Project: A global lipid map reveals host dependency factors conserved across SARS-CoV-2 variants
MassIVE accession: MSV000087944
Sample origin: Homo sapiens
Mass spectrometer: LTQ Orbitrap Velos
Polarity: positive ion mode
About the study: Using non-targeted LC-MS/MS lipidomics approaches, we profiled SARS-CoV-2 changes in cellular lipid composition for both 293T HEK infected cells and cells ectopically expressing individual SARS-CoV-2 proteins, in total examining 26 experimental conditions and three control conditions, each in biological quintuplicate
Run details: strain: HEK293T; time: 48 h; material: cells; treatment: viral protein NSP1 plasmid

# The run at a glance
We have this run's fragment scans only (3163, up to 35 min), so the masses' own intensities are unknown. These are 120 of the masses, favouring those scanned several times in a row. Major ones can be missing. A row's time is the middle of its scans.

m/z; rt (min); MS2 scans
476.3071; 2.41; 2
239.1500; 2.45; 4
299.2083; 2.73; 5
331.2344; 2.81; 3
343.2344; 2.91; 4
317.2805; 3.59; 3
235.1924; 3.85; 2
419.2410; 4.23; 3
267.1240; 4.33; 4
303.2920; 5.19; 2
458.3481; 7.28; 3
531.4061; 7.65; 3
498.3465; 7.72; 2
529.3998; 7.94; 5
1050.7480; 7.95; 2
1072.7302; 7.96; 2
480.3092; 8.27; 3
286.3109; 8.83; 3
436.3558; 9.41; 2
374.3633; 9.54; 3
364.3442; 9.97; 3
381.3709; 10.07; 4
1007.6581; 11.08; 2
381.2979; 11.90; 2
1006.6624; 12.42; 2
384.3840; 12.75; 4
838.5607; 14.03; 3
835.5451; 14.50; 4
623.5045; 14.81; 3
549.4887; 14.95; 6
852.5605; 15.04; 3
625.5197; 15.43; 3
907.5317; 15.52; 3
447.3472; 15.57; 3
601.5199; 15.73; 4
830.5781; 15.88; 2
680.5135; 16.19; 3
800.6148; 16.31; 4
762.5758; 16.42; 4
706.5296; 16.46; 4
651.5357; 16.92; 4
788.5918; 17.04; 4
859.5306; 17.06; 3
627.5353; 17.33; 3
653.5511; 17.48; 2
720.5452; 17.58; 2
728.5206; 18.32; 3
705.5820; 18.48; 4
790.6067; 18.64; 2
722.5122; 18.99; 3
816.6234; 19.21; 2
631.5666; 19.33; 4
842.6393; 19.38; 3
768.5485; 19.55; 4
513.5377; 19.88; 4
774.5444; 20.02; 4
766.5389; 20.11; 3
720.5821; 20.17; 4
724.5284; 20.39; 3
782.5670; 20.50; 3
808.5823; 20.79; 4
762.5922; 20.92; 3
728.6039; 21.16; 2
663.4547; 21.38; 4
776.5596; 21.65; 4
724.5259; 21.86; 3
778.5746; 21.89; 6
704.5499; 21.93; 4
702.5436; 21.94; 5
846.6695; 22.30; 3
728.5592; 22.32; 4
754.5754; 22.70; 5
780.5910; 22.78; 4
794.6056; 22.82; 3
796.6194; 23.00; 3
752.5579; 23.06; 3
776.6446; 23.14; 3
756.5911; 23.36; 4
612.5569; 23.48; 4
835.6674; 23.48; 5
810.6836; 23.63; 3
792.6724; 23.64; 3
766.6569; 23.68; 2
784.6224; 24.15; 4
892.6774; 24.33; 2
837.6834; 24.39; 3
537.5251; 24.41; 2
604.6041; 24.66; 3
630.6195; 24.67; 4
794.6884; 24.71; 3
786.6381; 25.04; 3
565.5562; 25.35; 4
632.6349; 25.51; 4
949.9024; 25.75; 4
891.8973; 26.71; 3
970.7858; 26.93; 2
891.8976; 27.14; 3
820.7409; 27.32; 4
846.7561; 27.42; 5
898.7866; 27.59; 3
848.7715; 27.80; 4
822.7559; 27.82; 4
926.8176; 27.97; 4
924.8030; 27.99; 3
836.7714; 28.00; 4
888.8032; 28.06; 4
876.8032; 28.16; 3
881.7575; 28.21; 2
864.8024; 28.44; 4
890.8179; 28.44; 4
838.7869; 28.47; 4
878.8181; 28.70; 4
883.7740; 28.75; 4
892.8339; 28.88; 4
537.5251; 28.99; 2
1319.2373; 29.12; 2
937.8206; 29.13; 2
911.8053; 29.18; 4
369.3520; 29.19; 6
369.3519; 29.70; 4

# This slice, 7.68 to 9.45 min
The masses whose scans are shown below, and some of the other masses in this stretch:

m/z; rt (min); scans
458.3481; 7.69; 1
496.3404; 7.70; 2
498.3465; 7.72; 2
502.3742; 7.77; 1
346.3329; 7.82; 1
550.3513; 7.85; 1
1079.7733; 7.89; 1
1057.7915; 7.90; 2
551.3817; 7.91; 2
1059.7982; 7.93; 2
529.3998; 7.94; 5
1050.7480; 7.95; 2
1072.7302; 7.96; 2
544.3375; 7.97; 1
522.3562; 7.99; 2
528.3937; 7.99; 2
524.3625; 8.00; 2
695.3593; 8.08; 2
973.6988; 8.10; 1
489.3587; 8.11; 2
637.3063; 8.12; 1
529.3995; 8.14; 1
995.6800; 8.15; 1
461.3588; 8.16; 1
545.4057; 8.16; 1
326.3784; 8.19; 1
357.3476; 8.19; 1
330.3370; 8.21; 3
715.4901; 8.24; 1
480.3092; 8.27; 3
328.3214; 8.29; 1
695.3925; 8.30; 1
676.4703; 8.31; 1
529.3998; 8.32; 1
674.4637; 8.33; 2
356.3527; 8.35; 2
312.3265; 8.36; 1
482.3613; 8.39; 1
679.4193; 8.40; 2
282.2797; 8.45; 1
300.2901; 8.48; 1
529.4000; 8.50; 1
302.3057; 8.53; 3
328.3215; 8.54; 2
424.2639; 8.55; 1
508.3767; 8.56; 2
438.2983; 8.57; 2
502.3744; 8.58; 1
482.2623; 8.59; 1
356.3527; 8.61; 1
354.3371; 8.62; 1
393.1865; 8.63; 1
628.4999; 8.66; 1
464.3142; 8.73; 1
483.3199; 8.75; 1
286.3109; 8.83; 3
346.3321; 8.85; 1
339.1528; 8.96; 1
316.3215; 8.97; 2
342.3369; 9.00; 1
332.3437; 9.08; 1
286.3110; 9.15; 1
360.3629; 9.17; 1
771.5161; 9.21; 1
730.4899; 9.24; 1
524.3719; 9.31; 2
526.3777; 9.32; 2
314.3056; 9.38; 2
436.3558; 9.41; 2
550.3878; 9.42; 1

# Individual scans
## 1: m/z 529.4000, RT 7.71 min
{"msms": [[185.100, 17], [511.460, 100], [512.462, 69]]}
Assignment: Tentative composition C32H53N2O4+. This scan alone may not settle the call. Some main peaks are unassigned, so the spectrum may be mixed.

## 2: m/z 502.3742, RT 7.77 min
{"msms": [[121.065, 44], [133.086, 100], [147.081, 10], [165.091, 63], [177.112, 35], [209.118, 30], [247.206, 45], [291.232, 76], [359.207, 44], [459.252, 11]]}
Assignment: Tentatively CCCCCCCCCc1ccc(OCCOCCOCCOCCOCCOCCO)cc1 or a related isomer (C27H48O7, [M+NH4]+). Confidence 0.51. Class: Benzene and substituted derivatives.
Annotated peaks:
  121.065: C8H9O+
  147.081: C10H11O+
  165.091: C10H13O2+
  209.118: C12H17O3+
  247.206: C17H27O+
  359.207: C18H31O7+
Chance of each structure for C27H48O7 [M+NH4]+:
  CCCCCCCCCc1ccc(OCCOCCOCCOCCOCCOCCO)cc1 (37%)
  CCCCCCC(C)(C)c1ccc(OCCOCCOCCOCCOCCOCCO)cc1 (29%)
  CCC(C)CCC(CC)c1ccc(OCCOCCOCCOCCOCCOCCO)cc1 (4%)
  not listed (30%)

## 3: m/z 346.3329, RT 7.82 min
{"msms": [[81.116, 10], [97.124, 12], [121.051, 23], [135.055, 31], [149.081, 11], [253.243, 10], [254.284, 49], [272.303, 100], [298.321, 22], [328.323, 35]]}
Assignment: Tentative composition C20H44NO3+. Another ion of the same compound would help confirm this. Some main peaks are unassigned, so the spectrum may be mixed.

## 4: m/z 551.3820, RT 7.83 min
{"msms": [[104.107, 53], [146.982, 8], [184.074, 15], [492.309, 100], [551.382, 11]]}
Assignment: Tentative composition C32H52N2NaO4+. Another ion of the same compound would help confirm this. Confidence 0.76.
Annotated peaks:
  104.107: C5H14NO+
  492.309: C29H43NNaO4+ (C3H9N lost)
  551.382: C32H52N2NaO4+ precursor

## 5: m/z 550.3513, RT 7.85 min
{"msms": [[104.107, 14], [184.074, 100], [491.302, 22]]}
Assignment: Likely formula C27H52NO8P ([M+H]+, ion C27H53NO8P+). Confidence 0.85. Class: Glycerophospholipids.
Annotated peaks:
  104.107: C5H14NO+
  184.074: C5H15NO4P+
Chance of each structure for C27H53NO8P [M+H]+:
  CCCCCCCCC=CCCCCCCCC(=O)OCC(COP(=O)(O)OCC[N+](C)(C)C)OC=O (18%)
  CCCCCCCCC=CCCCCCCCC(=O)OC(COC=O)COP(=O)(O)OCC[N+](C)(C)C (6%)
  not listed (76%)

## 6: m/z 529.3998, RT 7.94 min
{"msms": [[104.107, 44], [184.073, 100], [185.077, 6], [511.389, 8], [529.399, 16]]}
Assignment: Formula candidates: C32H53N2O4+ 0.84. Under C32H53N2O4+: fragments: 511.389 C32H51N2O3+, 104.107 C5H14NO+.

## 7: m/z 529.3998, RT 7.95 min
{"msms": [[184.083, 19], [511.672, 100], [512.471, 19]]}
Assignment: Tentative composition C32H53N2O4+. This scan alone may not settle the call. Some main peaks are unassigned, so the spectrum may be mixed.

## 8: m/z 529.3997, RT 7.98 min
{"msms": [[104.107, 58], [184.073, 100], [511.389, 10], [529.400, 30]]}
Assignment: Losses from the precursor: H2O to 511.389. Formula candidates: C32H53N2O4+ 0.77. The first would be C32H52N2O4 as [M+H]+. Under C32H53N2O4+: assigned ions: 511.389 C32H51N2O3+, 104.107 C5H14NO+.

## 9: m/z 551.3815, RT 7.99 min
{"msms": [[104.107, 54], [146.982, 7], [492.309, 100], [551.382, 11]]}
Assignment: Losses from the precursor: C3H9N to 492.309. Fragments with one fitting formula: 104.107 C5H14NO+. Often a marker: 104.107 (choline); isomers are possible.

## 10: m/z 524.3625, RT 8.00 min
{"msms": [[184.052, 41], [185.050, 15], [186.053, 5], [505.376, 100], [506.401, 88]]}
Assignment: Composition C26H53NO7P+; not identified further. What was isolated is the M+2 isotope of that ion.

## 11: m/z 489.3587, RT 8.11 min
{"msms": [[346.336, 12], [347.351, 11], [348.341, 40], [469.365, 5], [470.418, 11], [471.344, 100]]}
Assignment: Composition C30H49O5+; not identified further. This scan alone may not settle the call.

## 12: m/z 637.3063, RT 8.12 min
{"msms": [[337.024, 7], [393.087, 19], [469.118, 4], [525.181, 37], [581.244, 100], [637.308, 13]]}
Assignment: Losses from the precursor: C4H8 to 581.244. Formula candidates: C28H46N4NaO11+ 0.34.

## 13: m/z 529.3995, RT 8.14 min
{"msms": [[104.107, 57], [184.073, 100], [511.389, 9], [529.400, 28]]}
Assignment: Formula candidates: C32H53N2O4+ 0.74. The first would be C32H52N2O4 as [M+H]+. Under C32H53N2O4+: assigned product ions: 511.389 C32H51N2O3+, 104.107 C5H14NO+.

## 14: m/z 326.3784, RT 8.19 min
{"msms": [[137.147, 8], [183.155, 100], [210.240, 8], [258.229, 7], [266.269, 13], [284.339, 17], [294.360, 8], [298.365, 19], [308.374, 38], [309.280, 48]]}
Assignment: Tentative composition C22H48N+. Some main peaks are unassigned, so the spectrum may be mixed.

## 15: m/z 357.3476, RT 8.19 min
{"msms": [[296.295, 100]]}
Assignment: Likely formula C21H44N2O2 ([M+H]+, ion C21H45N2O2+). This scan alone may not settle the call. Confidence 0.91.
Annotated peaks:
  296.295: C19H38NO+ (C2H7NO lost)
Chance of each structure for C21H44N2O2 [M+H]+:
  3-(hexadecanoylamino)-N,N-dimethylpropan-1-amine oxide, CCCCCCCCCCCCCCCC(=O)NCCC[N+](C)(C)[O-] (45%)
  not listed (55%)

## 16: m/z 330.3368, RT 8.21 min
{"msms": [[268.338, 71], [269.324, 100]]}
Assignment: Tentative composition C20H44NO2+. This scan alone may not settle the call. Some main peaks are unassigned, so the spectrum may be mixed.

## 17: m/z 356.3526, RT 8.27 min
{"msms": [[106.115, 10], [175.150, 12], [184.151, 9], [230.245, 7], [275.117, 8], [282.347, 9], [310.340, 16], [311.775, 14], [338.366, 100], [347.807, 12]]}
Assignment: Tentative composition C22H46NO2+. Some main peaks are unassigned, so the spectrum may be mixed.

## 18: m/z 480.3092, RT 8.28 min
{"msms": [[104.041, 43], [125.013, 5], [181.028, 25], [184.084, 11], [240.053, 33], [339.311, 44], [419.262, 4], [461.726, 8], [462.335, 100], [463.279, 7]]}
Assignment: Composition C23H47NO7P+; not identified further. This scan alone may not settle the call. Some main peaks are unassigned, so the spectrum may be mixed.

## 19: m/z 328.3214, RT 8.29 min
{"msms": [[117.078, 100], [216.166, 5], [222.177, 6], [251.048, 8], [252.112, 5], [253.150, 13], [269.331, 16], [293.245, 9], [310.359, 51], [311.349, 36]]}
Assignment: Composition C20H42NO2+; not identified further.

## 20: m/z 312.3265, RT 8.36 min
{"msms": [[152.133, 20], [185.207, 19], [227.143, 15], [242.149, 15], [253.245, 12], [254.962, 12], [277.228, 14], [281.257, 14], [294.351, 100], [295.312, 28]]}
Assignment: Tentative composition C20H42NO+. Some main peaks are unassigned, so the spectrum may be mixed.

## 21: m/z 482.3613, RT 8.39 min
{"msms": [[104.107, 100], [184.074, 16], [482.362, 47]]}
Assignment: Likely the lipid LPC O-16:0 (C24H52NO6P, [M+H]+). Confidence 0.84.
Annotated peaks:
  104.107: C5H14NO+
  184.074: C5H15NO4P+
  482.362: C24H53NO6P+ precursor

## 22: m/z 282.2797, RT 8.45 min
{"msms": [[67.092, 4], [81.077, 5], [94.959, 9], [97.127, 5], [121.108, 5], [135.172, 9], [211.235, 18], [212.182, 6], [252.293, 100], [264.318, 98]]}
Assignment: Tentative composition C18H36NO+. This scan alone may not settle the call. Some main peaks are unassigned, so the spectrum may be mixed.

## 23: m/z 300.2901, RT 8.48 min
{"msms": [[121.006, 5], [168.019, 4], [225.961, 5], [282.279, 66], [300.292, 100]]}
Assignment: Tentatively the lipid SPB 18:1;O2 (C18H37NO2, [M+H]+). Confidence 0.52.
Annotated peaks:
  282.279: C18H36NO+ (H2O lost)
  300.292: C18H38NO2+ precursor

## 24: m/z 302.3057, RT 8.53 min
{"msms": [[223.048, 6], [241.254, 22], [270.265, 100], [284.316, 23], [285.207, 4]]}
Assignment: Tentative composition C18H40NO2+. Some main peaks are unassigned, so the spectrum may be mixed.

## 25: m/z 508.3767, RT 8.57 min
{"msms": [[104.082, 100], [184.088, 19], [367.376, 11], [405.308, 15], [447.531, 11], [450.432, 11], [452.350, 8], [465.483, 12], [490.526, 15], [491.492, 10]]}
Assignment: Tentative composition C26H55NO6P+.

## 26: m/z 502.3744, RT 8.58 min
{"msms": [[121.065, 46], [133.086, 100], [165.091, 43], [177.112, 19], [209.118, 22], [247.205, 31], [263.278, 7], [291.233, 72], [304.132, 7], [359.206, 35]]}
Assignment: Tentatively CCCCCCCCCc1ccc(OCCOCCOCCOCCOCCOCCO)cc1 or a related isomer (C27H48O7, [M+NH4]+). Confidence 0.51. Class: Benzene and substituted derivatives.
Annotated peaks:
  121.065: C8H9O+
  165.091: C10H13O2+
  209.118: C12H17O3+
  359.206: C18H31O7+
Chance of each structure for C27H48O7 [M+NH4]+:
  CCCCCCCCCc1ccc(OCCOCCOCCOCCOCCOCCO)cc1 (37%)
  CCCCCCC(C)(C)c1ccc(OCCOCCOCCOCCOCCOCCO)cc1 (29%)
  CCC(C)CCC(CC)c1ccc(OCCOCCOCCOCCOCCOCCO)cc1 (4%)
  not listed (30%)

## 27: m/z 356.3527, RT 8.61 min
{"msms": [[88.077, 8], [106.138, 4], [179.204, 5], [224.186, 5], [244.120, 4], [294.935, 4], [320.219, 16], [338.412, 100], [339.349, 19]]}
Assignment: Composition C22H46NO2+; not identified further. Some main peaks are unassigned, so the spectrum may be mixed.

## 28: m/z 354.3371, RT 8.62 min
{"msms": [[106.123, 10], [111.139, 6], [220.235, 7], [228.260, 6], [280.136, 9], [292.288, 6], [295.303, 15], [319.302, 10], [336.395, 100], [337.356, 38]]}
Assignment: Tentative composition C22H44NO2+. Some main peaks are unassigned, so the spectrum may be mixed.

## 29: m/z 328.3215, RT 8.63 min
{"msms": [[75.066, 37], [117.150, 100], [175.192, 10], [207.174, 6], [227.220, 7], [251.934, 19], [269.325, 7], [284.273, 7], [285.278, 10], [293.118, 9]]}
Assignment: Tentative composition C20H42NO2+. Some main peaks are unassigned, so the spectrum may be mixed.

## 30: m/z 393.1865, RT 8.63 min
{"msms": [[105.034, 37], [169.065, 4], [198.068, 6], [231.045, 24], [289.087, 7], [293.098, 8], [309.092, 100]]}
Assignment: Formula candidates: C25H26FO3+ 0.84. Under C25H26FO3+: assigned product ions: 309.092 C19H14FO3+, 293.098 C19H14FO2+, 289.087 C19H13O3+, 169.065 C12H9O+, 105.034 C7H5O+.

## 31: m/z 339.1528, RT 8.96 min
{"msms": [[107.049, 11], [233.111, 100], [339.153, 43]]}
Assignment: Likely formula C20H22N2OS ([M+H]+, ion C20H23N2OS+). Confidence 0.99.
Annotated peaks:
  107.049: C7H7O+
  233.111: C13H17N2S+
  339.153: C20H23N2OS+ precursor

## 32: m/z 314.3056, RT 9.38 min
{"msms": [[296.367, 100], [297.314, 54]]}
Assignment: Composition C19H40NO2+; not identified further. Some main peaks are unassigned, so the spectrum may be mixed.

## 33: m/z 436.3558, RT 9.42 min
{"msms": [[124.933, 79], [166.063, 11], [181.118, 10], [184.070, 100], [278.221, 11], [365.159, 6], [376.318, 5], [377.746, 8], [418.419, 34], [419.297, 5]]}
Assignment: Composition C23H51NO4P+; not identified further. This scan alone may not settle the call. Some main peaks are unassigned, so the spectrum may be mixed.

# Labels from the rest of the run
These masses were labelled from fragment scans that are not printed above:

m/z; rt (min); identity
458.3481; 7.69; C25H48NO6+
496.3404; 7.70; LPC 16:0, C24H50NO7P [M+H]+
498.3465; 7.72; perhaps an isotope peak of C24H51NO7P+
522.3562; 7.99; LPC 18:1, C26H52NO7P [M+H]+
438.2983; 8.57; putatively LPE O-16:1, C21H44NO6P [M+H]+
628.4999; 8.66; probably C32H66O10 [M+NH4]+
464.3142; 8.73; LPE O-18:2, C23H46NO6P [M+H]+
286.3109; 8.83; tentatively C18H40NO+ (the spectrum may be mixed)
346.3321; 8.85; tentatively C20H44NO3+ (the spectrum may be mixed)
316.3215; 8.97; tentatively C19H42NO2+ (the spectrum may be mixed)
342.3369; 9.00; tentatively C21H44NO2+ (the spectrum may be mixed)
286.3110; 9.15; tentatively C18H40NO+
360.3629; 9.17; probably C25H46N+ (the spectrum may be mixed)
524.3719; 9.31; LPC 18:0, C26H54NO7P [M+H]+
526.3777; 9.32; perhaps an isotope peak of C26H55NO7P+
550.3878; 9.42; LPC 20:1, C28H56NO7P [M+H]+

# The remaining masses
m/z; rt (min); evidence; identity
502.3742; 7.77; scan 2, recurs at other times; tentatively CCCCCCCCCc1ccc(OCCOCCOCCOCCOCCOCCO)cc1 or an isomer, C27H48O7 [M+NH4]+, usually a lab contaminant (perhaps background, or a peak's tail)
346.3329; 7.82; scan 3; tentatively C20H44NO3+ (the spectrum may be mixed)
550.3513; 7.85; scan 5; probably C27H52NO8P [M+H]+
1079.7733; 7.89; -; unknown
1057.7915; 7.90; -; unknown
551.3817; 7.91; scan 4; tentatively C32H52N2NaO4+
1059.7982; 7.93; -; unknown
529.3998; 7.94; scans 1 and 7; tentatively C32H53N2O4+ (the spectrum may be mixed)
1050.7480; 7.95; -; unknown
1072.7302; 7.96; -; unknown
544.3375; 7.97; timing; probably [M+Na]+ of the molecule that gives 522.3562 (LPC 18:1)
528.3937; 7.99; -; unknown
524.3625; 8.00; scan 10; perhaps an isotope peak of C26H53NO7P+
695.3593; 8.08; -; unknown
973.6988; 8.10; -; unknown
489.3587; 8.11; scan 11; probably C30H49O5+
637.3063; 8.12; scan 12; unknown
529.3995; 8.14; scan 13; unknown
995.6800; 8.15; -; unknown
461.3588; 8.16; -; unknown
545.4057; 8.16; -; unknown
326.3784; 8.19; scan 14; tentatively C22H48N+ (the spectrum may be mixed)
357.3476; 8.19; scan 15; probably C21H44N2O2 [M+H]+
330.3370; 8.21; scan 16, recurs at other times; tentatively C20H44NO2+ (the spectrum may be mixed) (perhaps background, or a peak's tail)
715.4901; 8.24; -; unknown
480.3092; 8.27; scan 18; probably C23H47NO7P+ (the spectrum may be mixed)
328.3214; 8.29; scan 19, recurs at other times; probably C20H42NO2+ (perhaps background, or a peak's tail)
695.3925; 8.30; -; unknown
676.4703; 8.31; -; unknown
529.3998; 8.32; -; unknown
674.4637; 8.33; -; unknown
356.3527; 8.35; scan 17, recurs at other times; tentatively C22H46NO2+ (the spectrum may be mixed) (perhaps background, or a peak's tail)
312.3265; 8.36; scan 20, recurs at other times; tentatively C20H42NO+ (the spectrum may be mixed) (perhaps background, or a peak's tail)
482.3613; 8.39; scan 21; likely LPC O-16:0, C24H52NO6P [M+H]+
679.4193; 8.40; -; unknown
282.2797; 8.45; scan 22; tentatively C18H36NO+ (the spectrum may be mixed)
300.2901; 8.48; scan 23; tentatively SPB 18:1;O2, C18H37NO2 [M+H]+
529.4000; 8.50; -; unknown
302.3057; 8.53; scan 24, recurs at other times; tentatively C18H40NO2+ (the spectrum may be mixed) (perhaps background, or a peak's tail)
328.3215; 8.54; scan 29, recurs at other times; tentatively C20H42NO2+ (the spectrum may be mixed) (perhaps background, or a peak's tail)
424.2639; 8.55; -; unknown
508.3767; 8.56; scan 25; tentatively C26H55NO6P+
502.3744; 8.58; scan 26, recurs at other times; tentatively CCCCCCCCCc1ccc(OCCOCCOCCOCCOCCOCCO)cc1 or an isomer, C27H48O7 [M+NH4]+, usually a lab contaminant (perhaps background, or a peak's tail)
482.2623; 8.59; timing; probably [M+2Na-H]+ of the molecule that gives 438.2983 (putatively LPE O-16:1)
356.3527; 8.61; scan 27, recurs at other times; probably C22H46NO2+ (the spectrum may be mixed) (perhaps background, or a peak's tail)
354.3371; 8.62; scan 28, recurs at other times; tentatively C22H44NO2+ (the spectrum may be mixed) (perhaps background, or a peak's tail)
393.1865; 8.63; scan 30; unknown
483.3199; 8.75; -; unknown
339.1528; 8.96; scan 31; probably C20H22N2OS [M+H]+
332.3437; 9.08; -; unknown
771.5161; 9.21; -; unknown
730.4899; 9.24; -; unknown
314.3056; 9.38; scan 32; probably C19H40NO2+ (the spectrum may be mixed)
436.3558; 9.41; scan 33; probably C23H51NO4P+ (the spectrum may be mixed)

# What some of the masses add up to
- At 7.99 min, 2 masses probably come from one molecule, LPC 18:1 (C26H52NO7P): 522.3562 [M+H]+ and 544.3375 [M+Na]+.
- At 8.57 min, 2 masses probably come from one molecule, putatively LPE O-16:1 (C21H44NO6P): 438.2983 [M+H]+ and 482.2623 [M+2Na-H]+.